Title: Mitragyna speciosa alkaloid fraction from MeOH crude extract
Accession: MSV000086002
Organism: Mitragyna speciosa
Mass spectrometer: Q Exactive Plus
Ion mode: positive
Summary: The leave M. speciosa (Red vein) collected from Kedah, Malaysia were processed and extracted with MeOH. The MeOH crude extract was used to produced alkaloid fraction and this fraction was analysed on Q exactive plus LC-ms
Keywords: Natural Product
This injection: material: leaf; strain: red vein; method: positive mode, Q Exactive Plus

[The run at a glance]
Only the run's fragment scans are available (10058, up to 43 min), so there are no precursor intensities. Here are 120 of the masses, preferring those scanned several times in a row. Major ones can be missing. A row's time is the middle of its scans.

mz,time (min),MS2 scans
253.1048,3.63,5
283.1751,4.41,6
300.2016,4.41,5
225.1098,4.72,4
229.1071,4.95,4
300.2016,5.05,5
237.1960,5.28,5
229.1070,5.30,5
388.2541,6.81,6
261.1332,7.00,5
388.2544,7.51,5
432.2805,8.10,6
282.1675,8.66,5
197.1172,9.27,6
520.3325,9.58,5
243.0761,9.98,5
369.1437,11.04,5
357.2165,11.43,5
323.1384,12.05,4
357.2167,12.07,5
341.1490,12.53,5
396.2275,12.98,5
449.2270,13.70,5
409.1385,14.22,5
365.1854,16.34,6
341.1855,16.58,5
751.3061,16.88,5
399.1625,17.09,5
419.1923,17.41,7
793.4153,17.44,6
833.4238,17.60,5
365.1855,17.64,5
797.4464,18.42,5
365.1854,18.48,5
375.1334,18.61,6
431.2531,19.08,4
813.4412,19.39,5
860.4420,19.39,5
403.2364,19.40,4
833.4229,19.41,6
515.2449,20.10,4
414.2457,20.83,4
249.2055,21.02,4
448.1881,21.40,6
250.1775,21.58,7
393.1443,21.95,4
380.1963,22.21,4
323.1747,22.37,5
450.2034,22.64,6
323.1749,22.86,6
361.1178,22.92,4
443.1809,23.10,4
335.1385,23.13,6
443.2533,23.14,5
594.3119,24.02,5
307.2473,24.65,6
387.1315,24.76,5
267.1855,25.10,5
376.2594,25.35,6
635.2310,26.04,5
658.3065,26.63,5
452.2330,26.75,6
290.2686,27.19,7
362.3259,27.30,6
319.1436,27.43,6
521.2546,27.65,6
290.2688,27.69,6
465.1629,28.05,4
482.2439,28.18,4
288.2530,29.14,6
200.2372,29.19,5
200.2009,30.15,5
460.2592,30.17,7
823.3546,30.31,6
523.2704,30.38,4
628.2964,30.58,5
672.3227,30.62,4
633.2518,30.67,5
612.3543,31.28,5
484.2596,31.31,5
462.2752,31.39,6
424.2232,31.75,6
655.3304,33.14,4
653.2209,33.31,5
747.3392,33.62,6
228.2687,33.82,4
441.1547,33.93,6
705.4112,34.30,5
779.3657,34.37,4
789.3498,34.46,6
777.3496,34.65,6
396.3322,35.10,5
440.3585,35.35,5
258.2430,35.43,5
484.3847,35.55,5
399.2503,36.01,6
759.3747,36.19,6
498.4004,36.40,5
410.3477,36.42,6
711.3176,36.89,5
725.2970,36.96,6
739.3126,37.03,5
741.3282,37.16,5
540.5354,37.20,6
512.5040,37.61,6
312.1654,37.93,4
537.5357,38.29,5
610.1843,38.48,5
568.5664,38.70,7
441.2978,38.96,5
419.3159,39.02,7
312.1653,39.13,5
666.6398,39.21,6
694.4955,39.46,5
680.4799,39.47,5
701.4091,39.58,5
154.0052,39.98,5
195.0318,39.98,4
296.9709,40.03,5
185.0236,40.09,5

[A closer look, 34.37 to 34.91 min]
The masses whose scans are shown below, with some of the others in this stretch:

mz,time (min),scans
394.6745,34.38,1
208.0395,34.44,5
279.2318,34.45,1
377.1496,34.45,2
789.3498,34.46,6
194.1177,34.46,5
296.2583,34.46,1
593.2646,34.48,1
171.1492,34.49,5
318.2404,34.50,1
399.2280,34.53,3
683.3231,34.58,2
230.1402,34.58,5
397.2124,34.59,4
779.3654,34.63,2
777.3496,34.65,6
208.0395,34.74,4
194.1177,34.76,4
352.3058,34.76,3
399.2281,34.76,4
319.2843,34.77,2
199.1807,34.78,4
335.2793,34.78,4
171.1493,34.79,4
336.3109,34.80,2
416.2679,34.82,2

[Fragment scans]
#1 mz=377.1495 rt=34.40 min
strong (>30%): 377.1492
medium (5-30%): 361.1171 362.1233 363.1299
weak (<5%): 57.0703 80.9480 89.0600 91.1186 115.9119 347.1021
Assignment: Fragments with one fitting formula: 89.0600 C4H9O2+, 57.0703 C4H9+.

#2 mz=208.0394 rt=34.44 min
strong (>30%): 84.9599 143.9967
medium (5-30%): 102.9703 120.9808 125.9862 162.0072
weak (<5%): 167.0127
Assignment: Reads as calcium adduct ion (CaC7H10N3O2+). Estimated probability 0.80.

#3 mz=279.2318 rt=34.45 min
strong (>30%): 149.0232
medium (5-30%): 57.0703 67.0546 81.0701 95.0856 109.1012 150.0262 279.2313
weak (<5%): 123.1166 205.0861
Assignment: Ion formula C18H31O2+; adduct and structure open. Some main peaks are unassigned, so the spectrum may be mixed.

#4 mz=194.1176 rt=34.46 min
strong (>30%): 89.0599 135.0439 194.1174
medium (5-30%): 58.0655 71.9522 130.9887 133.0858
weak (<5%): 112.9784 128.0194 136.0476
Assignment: Ion formula C11H16NO2+; adduct and structure open. A better scan would help confirm this. Estimated probability 0.98.
Ranked candidates for C11H16NO2 [M]+: 37% (4-carboxyphenyl)methyl-trimethylazanium, C[N+](C)(C)Cc1ccc(C(=O)O)cc1; 63% none of these
Peak formulas, by exact mass: 58.0655: C3H8N+ (loss of C8H8O2); 135.0439: C8H7O2+ (loss of C3H9N); 194.1174: precursor

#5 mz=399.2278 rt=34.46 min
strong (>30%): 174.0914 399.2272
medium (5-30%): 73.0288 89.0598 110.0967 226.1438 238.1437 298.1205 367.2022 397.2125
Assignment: [M+H]+ of C23H30N2O4. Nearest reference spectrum Mitragynine, CCC1CN2CCc3c([nH]c4cccc(OC)c34)C2CC1C(=COC)C(=O)OC; the fit is partial, so an isomer is as likely. Belongs to Alkaloids and derivatives / Corynanthean-type alkaloids.
Peak formulas, by exact mass: 110.0967: C7H12N+; 174.0914: C11H12NO+; 226.1438: C12H20NO3+ (loss of C11H11NO); 238.1437: C13H20NO3+ (loss of C10H11NO); 367.2022: C22H27N2O3+ (loss of CH4O); 399.2272: precursor

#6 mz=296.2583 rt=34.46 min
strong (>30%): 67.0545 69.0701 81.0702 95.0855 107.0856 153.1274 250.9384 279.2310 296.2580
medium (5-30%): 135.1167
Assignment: Ion formula C18H34NO2+; adduct and structure open. This ion alone may not settle the call. Estimated probability 0.93.
Peak formulas, by exact mass: 67.0545: C5H7+; 69.0701: C5H9+; 81.0702: C6H9+; 95.0855: C7H11+; 107.0856: C8H11+ (loss of C10H23NO2); 135.1167: C10H15+ (loss of C8H19NO2); 153.1274: C10H17O+ (loss of C8H17NO); 279.2310: C18H31O2+ (loss of NH3); 296.2580: precursor

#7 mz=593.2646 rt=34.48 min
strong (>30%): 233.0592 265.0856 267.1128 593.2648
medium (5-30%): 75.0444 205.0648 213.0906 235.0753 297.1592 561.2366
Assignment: Ranked ion formulas (unconfirmed): C36H37N2O6+, score 0.09. Neutral losses: CH4O to 561.2366. Fragments with one fitting formula: 75.0444 C3H7O2+.

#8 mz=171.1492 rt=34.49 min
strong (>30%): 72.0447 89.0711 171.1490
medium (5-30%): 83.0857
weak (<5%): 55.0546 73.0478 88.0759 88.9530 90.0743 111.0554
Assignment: Likely formula C9H18N2O ([M+H]+, ion C9H19N2O+). Estimated probability 0.89.
Ranked candidates for C9H18N2O [M+H]+: 14% 3-Cyclohexyl-1,1-dimethylurea, CN(C)C(=O)NC1CCCCC1; 86% none of these
Peak formulas, by exact mass: 55.0546: C4H7+ (loss of C5H12N2O); 72.0447: C3H6NO+ (loss of C6H13N); 83.0857: C6H11+ (loss of C3H8N2O); 88.0759: C4H10NO+ (loss of C5H9N); 89.0711: C3H9N2O+ (loss of C6H10); 171.1490: precursor

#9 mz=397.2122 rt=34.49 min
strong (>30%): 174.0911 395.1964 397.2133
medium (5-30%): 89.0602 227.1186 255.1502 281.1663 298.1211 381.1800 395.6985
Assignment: Likely formula C23H28N2O4 ([M+H]+, ion C23H29N2O4+). Estimated probability 0.96.
Ranked candidates: 5% Paynantheine, C=CC1CN2CCc3c([nH]c4cccc(OC)c34)C2CC1C(=COC)C(=O)OC as [M+H]+; 5% 7-Hydroxymitragynine, CCC1CN2CCC3(O)C(=Nc4cccc(OC)c43)C2CC1C(=COC)C(=O)OC as [M+H-H2O]+; 90% none of these
Peak formulas, by exact mass: 174.0911: C11H12NO+; 227.1186: C14H15N2O+ (loss of C9H14O3); 255.1502: C16H19N2O+ (loss of C7H10O3); 281.1663: C18H21N2O+ (loss of C5H8O3); 298.1211: C21H16NO+; 381.1800: C22H25N2O4+ (loss of CH4); 397.2133: precursor

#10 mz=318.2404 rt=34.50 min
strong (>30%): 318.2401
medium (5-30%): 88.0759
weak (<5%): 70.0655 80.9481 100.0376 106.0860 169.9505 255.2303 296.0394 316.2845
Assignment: Fragments with one fitting formula: 106.0860 C4H12NO2+, 88.0759 C4H10NO+, 70.0655 C4H8N+.

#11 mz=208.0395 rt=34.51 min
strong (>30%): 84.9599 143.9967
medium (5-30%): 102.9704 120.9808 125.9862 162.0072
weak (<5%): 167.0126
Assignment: Reads as calcium adduct ion (CaC7H10N3O2+). Estimated probability 0.80.

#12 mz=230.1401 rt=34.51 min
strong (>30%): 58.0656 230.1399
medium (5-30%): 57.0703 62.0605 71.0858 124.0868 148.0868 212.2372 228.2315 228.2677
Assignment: Ion formula probably C12H16N5+. Estimated probability 0.64.
Ranked candidates for C12H15N5 [M+H]+: 12% Cc1cc(C)nc(Nc2nc(C)cc(C)n2)n1; 12% Cc1cc(Nc2cc(C)nc(C)n2)nc(C)n1; 4% Cc1cc(Nc2nc(C)cc(C)n2)nc(C)n1 (in silico); 72% none of these
Peak formulas, by exact mass: 57.0703: C4H9+ (loss of C8H7N5); 58.0656: C3H8N+ (loss of C9H8N4); 71.0858: C5H11+ (loss of C7H5N5); 124.0868: C6H10N3+ (loss of C6H6N2); 148.0868: C8H10N3+ (loss of C4H6N2); 230.1399: precursor

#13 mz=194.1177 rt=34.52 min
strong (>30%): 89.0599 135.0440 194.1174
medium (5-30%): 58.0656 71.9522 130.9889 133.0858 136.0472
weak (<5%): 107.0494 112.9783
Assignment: Ion formula C11H16NO2+; adduct and structure open. A better scan would help confirm this. Estimated probability 0.98.
Ranked candidates for C11H16NO2 [M]+: 37% (4-carboxyphenyl)methyl-trimethylazanium, C[N+](C)(C)Cc1ccc(C(=O)O)cc1; 63% none of these
Peak formulas, by exact mass: 58.0656: C3H8N+ (loss of C8H8O2); 107.0494: C7H7O+ (loss of C4H9NO); 135.0440: C8H7O2+ (loss of C3H9N); 194.1174: precursor

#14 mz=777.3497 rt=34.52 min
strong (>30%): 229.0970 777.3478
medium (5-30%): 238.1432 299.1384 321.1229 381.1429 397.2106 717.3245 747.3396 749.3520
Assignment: Neutral losses: CH2O to 747.3396.

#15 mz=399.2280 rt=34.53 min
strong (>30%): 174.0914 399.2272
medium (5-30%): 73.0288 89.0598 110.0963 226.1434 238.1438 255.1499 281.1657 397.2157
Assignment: [M+H]+ of C23H30N2O4; best candidate, uncertain: Mitragynine, CCC1CN2CCc3c([nH]c4cccc(OC)c34)C2CC1C(=COC)C(=O)OC. Estimated probability 0.60. Class: Corynanthean-type alkaloids.
Ranked candidates for C23H30N2O4 [M+H]+: 60% Mitragynine, CCC1CN2CCc3c([nH]c4cccc(OC)c34)C2CC1C(=COC)C(=O)OC; 6% CCC1(C=C(OC)C(=O)OC)CCCN2CCc3c([nH]c4ccc(OC)cc34)C21; 5% CCC1CN2CCC3(O)C(=Nc4cccc(C)c43)C2CC1C(=COC)C(=O)OC; 4% CCC1CN2CCc3c([nH]c4cccc(OC)c34)C2CC1C(=CCO)C(=O)OC; 3% CCC1CN2CCc3c([nH]c4cccc(OC)c34)C2CC1C(=COC)C(=O)CO; 22% none of these
Peak formulas, by exact mass: 73.0288: C3H5O2+; 110.0963: C7H12N+; 174.0914: C11H12NO+; 226.1434: C12H20NO3+ (loss of C11H11NO); 238.1438: C13H20NO3+ (loss of C10H11NO); 255.1499: C16H19N2O+ (loss of C7H12O3); 281.1657: C18H21N2O+ (loss of C5H10O3); 399.2272: precursor

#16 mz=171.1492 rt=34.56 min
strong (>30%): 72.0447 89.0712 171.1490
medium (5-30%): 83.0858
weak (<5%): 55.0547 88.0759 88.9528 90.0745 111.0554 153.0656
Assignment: Likely formula C9H18N2O ([M+H]+, ion C9H19N2O+). Estimated probability 0.89.
Ranked candidates for C9H18N2O [M+H]+: 14% 3-Cyclohexyl-1,1-dimethylurea, CN(C)C(=O)NC1CCCCC1; 86% none of these
Peak formulas, by exact mass: 55.0547: C4H7+ (loss of C5H12N2O); 72.0447: C3H6NO+ (loss of C6H13N); 83.0858: C6H11+ (loss of C3H8N2O); 88.0759: C4H10NO+ (loss of C5H9N); 89.0712: C3H9N2O+ (loss of C6H10); 171.1490: precursor

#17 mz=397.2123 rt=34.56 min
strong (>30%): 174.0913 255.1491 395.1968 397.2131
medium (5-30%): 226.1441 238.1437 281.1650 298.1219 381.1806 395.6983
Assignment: Likely formula C23H28N2O4 ([M+H]+, ion C23H29N2O4+). Estimated probability 0.95.
Ranked candidates: 5% Paynantheine, C=CC1CN2CCc3c([nH]c4cccc(OC)c34)C2CC1C(=COC)C(=O)OC as [M+H]+; 5% 7-Hydroxymitragynine, CCC1CN2CCC3(O)C(=Nc4cccc(OC)c43)C2CC1C(=COC)C(=O)OC as [M+H-H2O]+; 90% none of these
Peak formulas, by exact mass: 174.0913: C11H12NO+; 226.1441: C12H20NO3+ (loss of C11H9NO); 238.1437: C13H20NO3+ (loss of C10H9NO); 255.1491: C16H19N2O+ (loss of C7H10O3); 281.1650: C18H21N2O+ (loss of C5H8O3); 298.1219: C21H16NO+; 381.1806: C22H25N2O4+ (loss of CH4); 397.2131: precursor

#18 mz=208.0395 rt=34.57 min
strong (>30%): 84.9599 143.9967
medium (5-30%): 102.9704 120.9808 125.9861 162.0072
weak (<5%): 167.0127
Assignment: Reads as calcium adduct ion (CaC7H10N3O2+). Estimated probability 0.80.

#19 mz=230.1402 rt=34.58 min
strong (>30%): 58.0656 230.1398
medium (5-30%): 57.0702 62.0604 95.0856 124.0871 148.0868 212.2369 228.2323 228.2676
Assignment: Ion formula probably C12H16N5+. Estimated probability 0.64.
Ranked candidates for C12H15N5 [M+H]+: 12% Cc1cc(C)nc(Nc2nc(C)cc(C)n2)n1; 12% Cc1cc(Nc2cc(C)nc(C)n2)nc(C)n1; 4% Cc1cc(Nc2nc(C)cc(C)n2)nc(C)n1 (in silico); 72% none of these
Peak formulas, by exact mass: 57.0702: C4H9+ (loss of C8H7N5); 58.0656: C3H8N+ (loss of C9H8N4); 95.0856: C7H11+ (loss of C5H5N5); 124.0871: C6H10N3+ (loss of C6H6N2); 148.0868: C8H10N3+ (loss of C4H6N2); 230.1398: precursor

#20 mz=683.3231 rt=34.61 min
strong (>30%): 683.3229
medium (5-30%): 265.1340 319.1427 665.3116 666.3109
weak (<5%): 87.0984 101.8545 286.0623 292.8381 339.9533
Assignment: Ranked ion formulas (unconfirmed): C29H51N2O16+, score 0.08. Neutral losses: H2O to 665.3116.

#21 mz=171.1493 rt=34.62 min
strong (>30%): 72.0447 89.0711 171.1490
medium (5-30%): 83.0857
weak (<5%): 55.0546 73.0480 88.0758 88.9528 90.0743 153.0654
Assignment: Likely formula C9H18N2O ([M+H]+, ion C9H19N2O+). Estimated probability 0.89.
Ranked candidates for C9H18N2O [M+H]+: 14% 3-Cyclohexyl-1,1-dimethylurea, CN(C)C(=O)NC1CCCCC1; 86% none of these
Peak formulas, by exact mass: 55.0546: C4H7+ (loss of C5H12N2O); 72.0447: C3H6NO+ (loss of C6H13N); 83.0857: C6H11+ (loss of C3H8N2O); 88.0758: C4H10NO+ (loss of C5H9N); 89.0711: C3H9N2O+ (loss of C6H10); 171.1490: precursor

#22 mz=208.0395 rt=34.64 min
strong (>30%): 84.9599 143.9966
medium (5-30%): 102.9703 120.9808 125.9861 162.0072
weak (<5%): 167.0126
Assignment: Reads as calcium adduct ion (CaC7H10N3O2+). Estimated probability 0.80.

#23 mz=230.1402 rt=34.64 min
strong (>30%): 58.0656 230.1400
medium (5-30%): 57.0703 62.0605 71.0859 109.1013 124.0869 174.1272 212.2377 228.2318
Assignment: Ion formula probably C12H16N5+. Estimated probability 0.64.
Ranked candidates for C12H15N5 [M+H]+: 12% Cc1cc(C)nc(Nc2nc(C)cc(C)n2)n1; 12% Cc1cc(Nc2cc(C)nc(C)n2)nc(C)n1; 4% Cc1cc(Nc2nc(C)cc(C)n2)nc(C)n1 (in silico); 72% none of these
Peak formulas, by exact mass: 57.0703: C4H9+ (loss of C8H7N5); 58.0656: C3H8N+ (loss of C9H8N4); 71.0859: C5H11+ (loss of C7H5N5); 109.1013: C8H13+ (loss of C4H3N5); 124.0869: C6H10N3+ (loss of C6H6N2); 230.1400: precursor

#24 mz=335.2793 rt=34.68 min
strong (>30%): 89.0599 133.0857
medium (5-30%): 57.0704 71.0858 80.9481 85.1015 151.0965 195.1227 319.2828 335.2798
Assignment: Ion formula C18H39O5+; adduct and structure open. Estimated probability 1.00. Class: Organooxygen compounds.
Peak formulas, by exact mass: 57.0704: C4H9+; 71.0858: C5H11+; 85.1015: C6H13+; 151.0965: C6H15O4+ (loss of C12H24O); 195.1227: C8H19O5+ (loss of C10H20); 335.2798: precursor

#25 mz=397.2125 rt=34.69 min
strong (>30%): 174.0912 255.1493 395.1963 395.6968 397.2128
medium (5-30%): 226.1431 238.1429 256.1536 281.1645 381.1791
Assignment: Likely formula C23H28N2O4 ([M+H]+, ion C23H29N2O4+). Estimated probability 0.95.
Ranked candidates: 5% Paynantheine, C=CC1CN2CCc3c([nH]c4cccc(OC)c34)C2CC1C(=COC)C(=O)OC as [M+H]+; 5% 7-Hydroxymitragynine, CCC1CN2CCC3(O)C(=Nc4cccc(OC)c43)C2CC1C(=COC)C(=O)OC as [M+H-H2O]+; 90% none of these
Peak formulas, by exact mass: 174.0912: C11H12NO+; 226.1431: C12H20NO3+ (loss of C11H9NO); 238.1429: C13H20NO3+ (loss of C10H9NO); 255.1493: C16H19N2O+ (loss of C7H10O3); 281.1645: C18H21N2O+ (loss of C5H8O3); 381.1791: C22H25N2O4+ (loss of CH4); 397.2128: precursor

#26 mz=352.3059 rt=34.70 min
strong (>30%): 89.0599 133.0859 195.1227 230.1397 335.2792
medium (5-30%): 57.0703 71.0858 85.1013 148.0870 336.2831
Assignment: Ion formula C18H42NO5+; adduct and structure open. Estimated probability 0.92. Class: Organooxygen compounds.
Ranked candidates for C18H38O5 [M+NH4]+: 12% 2-[2-[2-(2-decoxyethoxy)ethoxy]ethoxy]ethanol, CCCCCCCCCCOCCOCCOCCOCCO; 8% 2-[2-[2-[2-(8-methylnonoxy)ethoxy]ethoxy]ethoxy]ethanol, CC(C)CCCCCCCOCCOCCOCCOCCO; 6% 2-[2-[2-[2-(5-methylnonoxy)ethoxy]ethoxy]ethoxy]ethanol, CCCCC(C)CCCCOCCOCCOCCOCCO; 74% none of these
Peak formulas, by exact mass: 57.0703: C4H9+; 71.0858: C5H11+; 85.1013: C6H13+; 195.1227: C8H19O5+ (loss of C10H23N); 335.2792: C18H39O5+ (loss of NH3)

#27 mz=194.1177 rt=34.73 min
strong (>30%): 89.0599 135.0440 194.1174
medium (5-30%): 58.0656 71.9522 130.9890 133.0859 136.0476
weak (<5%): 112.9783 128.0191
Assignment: Ion formula C11H16NO2+; adduct and structure open. Estimated probability 1.00.
Ranked candidates for C11H16NO2 [M]+: 23% (4-carboxyphenyl)methyl-trimethylazanium, C[N+](C)(C)Cc1ccc(C(=O)O)cc1; 77% none of these
Peak formulas, by exact mass: 58.0656: C3H8N+ (loss of C8H8O2); 135.0440: C8H7O2+ (loss of C3H9N); 194.1174: precursor

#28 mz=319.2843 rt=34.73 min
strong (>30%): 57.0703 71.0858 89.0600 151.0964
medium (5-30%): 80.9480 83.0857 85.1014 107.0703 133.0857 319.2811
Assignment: Ion formula C18H39O4+; adduct and structure open. Estimated probability 1.00. Class: Organooxygen compounds.
Peak formulas, by exact mass: 57.0703: C4H9+; 71.0858: C5H11+; 83.0857: C6H11+; 85.1014: C6H13+; 107.0703: C4H11O3+; 151.0964: C6H15O4+ (loss of C12H24); 319.2811: precursor

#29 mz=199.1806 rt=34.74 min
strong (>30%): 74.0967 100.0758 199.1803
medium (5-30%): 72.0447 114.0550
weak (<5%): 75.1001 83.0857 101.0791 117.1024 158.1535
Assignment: Likely formula C11H22N2O ([M+H]+, ion C11H23N2O+). Estimated probability 0.94. Class: Organic carbonic acids and derivatives.
Ranked candidates for C11H22N2O [M+H]+: 20% 3-cyclohexyl-1,1-diethylurea, CCN(CC)C(=O)NC1CCCCC1; 80% none of these
Peak formulas, by exact mass: 72.0447: C3H6NO+ (loss of C8H17N); 74.0967: C4H12N+ (loss of C7H11NO); 83.0857: C6H11+ (loss of C5H12N2O); 100.0758: C5H10NO+ (loss of C6H13N); 158.1535: C9H20NO+ (loss of C2H3N); 199.1803: precursor

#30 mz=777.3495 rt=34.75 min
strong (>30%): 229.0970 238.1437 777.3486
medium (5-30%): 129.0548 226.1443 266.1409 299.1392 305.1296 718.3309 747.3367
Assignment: Neutral losses: CH2O to 747.3367.

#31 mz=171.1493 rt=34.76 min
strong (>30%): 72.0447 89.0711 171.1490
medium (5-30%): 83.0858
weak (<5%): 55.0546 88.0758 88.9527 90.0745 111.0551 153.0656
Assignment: Likely formula C9H18N2O ([M+H]+, ion C9H19N2O+). Estimated probability 0.90.
Ranked candidates for C9H18N2O [M+H]+: 14% 3-Cyclohexyl-1,1-dimethylurea, CN(C)C(=O)NC1CCCCC1; 86% none of these
Peak formulas, by exact mass: 55.0546: C4H7+ (loss of C5H12N2O); 72.0447: C3H6NO+ (loss of C6H13N); 83.0858: C6H11+ (loss of C3H8N2O); 88.0758: C4H10NO+ (loss of C5H9N); 89.0711: C3H9N2O+ (loss of C6H10); 171.1490: precursor

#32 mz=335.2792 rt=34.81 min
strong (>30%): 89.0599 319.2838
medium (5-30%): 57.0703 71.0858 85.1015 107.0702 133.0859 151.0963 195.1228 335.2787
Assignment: Likely formula C18H38O5 ([M+H]+, ion C18H39O5+). Estimated probability 0.92. Class: Organooxygen compounds.
Ranked candidates for C18H38O5 [M+H]+: 44% 2-[2-[2-(2-decoxyethoxy)ethoxy]ethoxy]ethanol, CCCCCCCCCCOCCOCCOCCOCCO; 4% 2-[2-[2-[2-(8-methylnonoxy)ethoxy]ethoxy]ethoxy]ethanol, CC(C)CCCCCCCOCCOCCOCCOCCO; 3% 2-[2-[2-[2-(3-methylnonoxy)ethoxy]ethoxy]ethoxy]ethanol, CCCCCCC(C)CCOCCOCCOCCOCCO; 49% none of these
Peak formulas, by exact mass: 57.0703: C4H9+; 71.0858: C5H11+; 85.1015: C6H13+; 107.0702: C4H11O3+; 151.0963: C6H15O4+ (loss of C12H24O); 195.1228: C8H19O5+ (loss of C10H20); 335.2787: precursor

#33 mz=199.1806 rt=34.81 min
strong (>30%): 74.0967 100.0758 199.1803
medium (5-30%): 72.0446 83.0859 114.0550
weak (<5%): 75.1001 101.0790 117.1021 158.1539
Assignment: Likely formula C11H22N2O ([M+H]+, ion C11H23N2O+). Estimated probability 0.95. Class: Organic carbonic acids and derivatives.
Ranked candidates for C11H22N2O [M+H]+: 20% 3-cyclohexyl-1,1-diethylurea, CCN(CC)C(=O)NC1CCCCC1; 80% none of these
Peak formulas, by exact mass: 72.0446: C3H6NO+ (loss of C8H17N); 74.0967: C4H12N+ (loss of C7H11NO); 83.0859: C6H11+ (loss of C5H12N2O); 100.0758: C5H10NO+ (loss of C6H13N); 199.1803: precursor

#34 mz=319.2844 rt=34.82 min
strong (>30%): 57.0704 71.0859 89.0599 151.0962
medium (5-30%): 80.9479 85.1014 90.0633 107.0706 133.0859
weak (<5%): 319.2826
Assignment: Ion formula C18H39O4+; adduct and structure open. Estimated probability 1.00. Class: Organooxygen compounds.
Peak formulas, by exact mass: 57.0704: C4H9+; 71.0859: C5H11+; 85.1014: C6H13+; 107.0706: C4H11O3+; 151.0962: C6H15O4+ (loss of C12H24); 319.2826: precursor

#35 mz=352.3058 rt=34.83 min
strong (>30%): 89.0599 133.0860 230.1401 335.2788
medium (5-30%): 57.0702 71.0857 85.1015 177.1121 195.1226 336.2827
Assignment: Comes out with scan 32, and the two masses fit one molecule, C18H38O5, as [M+H]+ there and [M+NH4]+ here. That would make the ion C18H42NO5+.
Ranked candidates for C18H38O5 [M+NH4]+: 37% 2-[2-[2-(2-decoxyethoxy)ethoxy]ethoxy]ethanol, CCCCCCCCCCOCCOCCOCCOCCO; 5% 2-[2-[2-[2-(8-methylnonoxy)ethoxy]ethoxy]ethoxy]ethanol, CC(C)CCCCCCCOCCOCCOCCOCCO; 58% none of these
Peak formulas, by exact mass: 57.0702: C4H9+; 71.0857: C5H11+; 85.1015: C6H13+; 195.1226: C8H19O5+ (loss of C10H23N); 335.2788: C18H39O5+ (loss of NH3)

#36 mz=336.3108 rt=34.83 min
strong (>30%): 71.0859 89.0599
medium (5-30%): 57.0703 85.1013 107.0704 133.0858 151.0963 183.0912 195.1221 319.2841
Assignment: Triethylene Glycol Monododecyl Ether, CCCCCCCCCCCCOCCOCCOCCO or a close isomer (C18H38O4, [M+NH4]+). Estimated probability 0.95. Class: Organooxygen compounds.
Ranked candidates for C18H38O4 [M+NH4]+: 39% Triethylene Glycol Monododecyl Ether, CCCCCCCCCCCCOCCOCCOCCO; 3% 2-[2-[2-(10-methylundecoxy)ethoxy]ethoxy]ethanol, CC(C)CCCCCCCCCOCCOCCOCCO; 58% none of these
Peak formulas, by exact mass: 57.0703: C4H9+; 71.0859: C5H11+; 85.1013: C6H13+; 107.0704: C4H11O3+; 151.0963: C6H15O4+ (loss of C12H27N); 319.2841: C18H39O4+ (loss of NH3)

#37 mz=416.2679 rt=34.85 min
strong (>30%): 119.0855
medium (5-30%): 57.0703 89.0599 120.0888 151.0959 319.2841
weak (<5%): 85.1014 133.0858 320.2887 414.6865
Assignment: [M+NH4]+ of C18H38O7S; a weak lead is 2-[2-(2-dodecoxyethoxy)ethoxy]ethyl hydrogen sulfate, CCCCCCCCCCCCOCCOCCOCCOS(=O)(=O)O or something close to it. Estimated probability 0.63.
Peak formulas, by exact mass: 57.0703: C4H9+; 89.0599: C4H9O2+; 119.0855: C9H11+; 151.0959: C6H15O4+; 319.2841: C18H39O4+ (loss of H3NO3S)

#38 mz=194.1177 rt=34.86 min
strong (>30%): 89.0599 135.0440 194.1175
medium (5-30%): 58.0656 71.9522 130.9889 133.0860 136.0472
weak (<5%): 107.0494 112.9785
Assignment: Ion formula C11H16NO2+; adduct and structure open. Estimated probability 1.00.
Ranked candidates for C11H16NO2 [M]+: 23% (4-carboxyphenyl)methyl-trimethylazanium, C[N+](C)(C)Cc1ccc(C(=O)O)cc1; 77% none of these
Peak formulas, by exact mass: 58.0656: C3H8N+ (loss of C8H8O2); 107.0494: C7H7O+ (loss of C4H9NO); 135.0440: C8H7O2+ (loss of C3H9N); 194.1175: precursor

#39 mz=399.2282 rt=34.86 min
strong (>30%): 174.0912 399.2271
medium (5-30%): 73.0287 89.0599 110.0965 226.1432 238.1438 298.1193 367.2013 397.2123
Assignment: C23H30N2O4, [M+H]+: Mitragynine or an isomer (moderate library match). CCC1CN2CCc3c([nH]c4cccc(OC)c34)C2CC1C(=COC)C(=O)OC. Belongs to Alkaloids and derivatives > Corynanthean-type alkaloids.
Peak formulas, by exact mass: 110.0965: C7H12N+; 174.0912: C11H12NO+; 226.1432: C12H20NO3+ (loss of C11H11NO); 238.1438: C13H20NO3+ (loss of C10H11NO); 367.2013: C22H27N2O3+ (loss of CH4O); 399.2271: precursor

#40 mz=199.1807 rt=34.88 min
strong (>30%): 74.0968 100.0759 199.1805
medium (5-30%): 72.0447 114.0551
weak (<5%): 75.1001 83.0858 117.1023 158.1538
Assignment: Likely formula C11H22N2O ([M+H]+, ion C11H23N2O+). Estimated probability 0.95. Class: Organic carbonic acids and derivatives.
Ranked candidates for C11H22N2O [M+H]+: 20% 3-cyclohexyl-1,1-diethylurea, CCN(CC)C(=O)NC1CCCCC1; 80% none of these
Peak formulas, by exact mass: 72.0447: C3H6NO+ (loss of C8H17N); 74.0968: C4H12N+ (loss of C7H11NO); 83.0858: C6H11+ (loss of C5H12N2O); 100.0759: C5H10NO+ (loss of C6H13N); 199.1805: precursor

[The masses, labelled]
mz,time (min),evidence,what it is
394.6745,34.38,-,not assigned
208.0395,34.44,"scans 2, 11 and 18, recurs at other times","probably a calcium adduct ion (perhaps background, or a peak's tail)"
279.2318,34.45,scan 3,probably C18H31O2+ (the spectrum may be mixed)
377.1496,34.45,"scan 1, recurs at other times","not assigned (perhaps background, or a peak's tail)"
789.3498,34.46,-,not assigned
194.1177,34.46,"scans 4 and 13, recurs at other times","probably C11H16NO2+ (perhaps background, or a peak's tail)"
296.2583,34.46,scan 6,probably C18H34NO2+
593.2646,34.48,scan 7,not assigned
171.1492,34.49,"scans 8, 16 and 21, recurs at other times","probably C9H18N2O [M+H]+ (perhaps background, or a peak's tail)"
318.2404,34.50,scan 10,not assigned
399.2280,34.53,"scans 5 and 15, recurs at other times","tentatively Mitragynine or an isomer, C23H30N2O4 [M+H]+ (perhaps background, or a peak's tail)"
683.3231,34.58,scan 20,not assigned
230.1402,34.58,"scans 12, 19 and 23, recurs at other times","tentatively C12H16N5+ (perhaps background, or a peak's tail)"
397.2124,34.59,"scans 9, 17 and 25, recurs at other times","probably C23H28N2O4 [M+H]+ (perhaps background, or a peak's tail)"
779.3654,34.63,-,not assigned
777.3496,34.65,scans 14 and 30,not assigned
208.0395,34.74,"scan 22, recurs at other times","probably a calcium adduct ion (perhaps background, or a peak's tail)"
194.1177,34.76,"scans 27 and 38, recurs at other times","C11H16NO2+ (perhaps background, or a peak's tail)"
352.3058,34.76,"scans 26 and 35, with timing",probably [M+NH4]+ of the molecule that gives 335.2793 (C18H38O5)
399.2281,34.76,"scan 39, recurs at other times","tentatively Mitragynine or an isomer, C23H30N2O4 [M+H]+ (perhaps background, or a peak's tail)"
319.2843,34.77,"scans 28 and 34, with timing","probably [M+H]+ of the molecule that gives 336.3109 (Triethylene Glycol Monododecyl Ether or an isomer), usually a lab contaminant"
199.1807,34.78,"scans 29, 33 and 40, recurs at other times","probably C11H22N2O [M+H]+ (perhaps background, or a peak's tail)"
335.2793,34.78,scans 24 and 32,probably C18H38O5 [M+H]+
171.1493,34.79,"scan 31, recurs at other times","probably C9H18N2O [M+H]+ (perhaps background, or a peak's tail)"
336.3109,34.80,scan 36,"Triethylene Glycol Monododecyl Ether or an isomer, C18H38O4 [M+NH4]+, usually a lab contaminant"
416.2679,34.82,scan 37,"tentatively 2-[2-(2-dodecoxyethoxy)ethoxy]ethyl hydrogen sulfate or an isomer, C18H38O7S [M+NH4]+, usually a lab contaminant"

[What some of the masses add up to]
- At 34.78 min, 2 masses probably come from one molecule, C18H38O5: 335.2793 [M+H]+ and 352.3058 [M+NH4]+.
- At 34.80 min, 2 masses probably come from one molecule, Triethylene Glycol Monododecyl Ether or an isomer (C18H38O4), usually a lab contaminant: 336.3109 [M+NH4]+ and 319.2843 [M+H]+.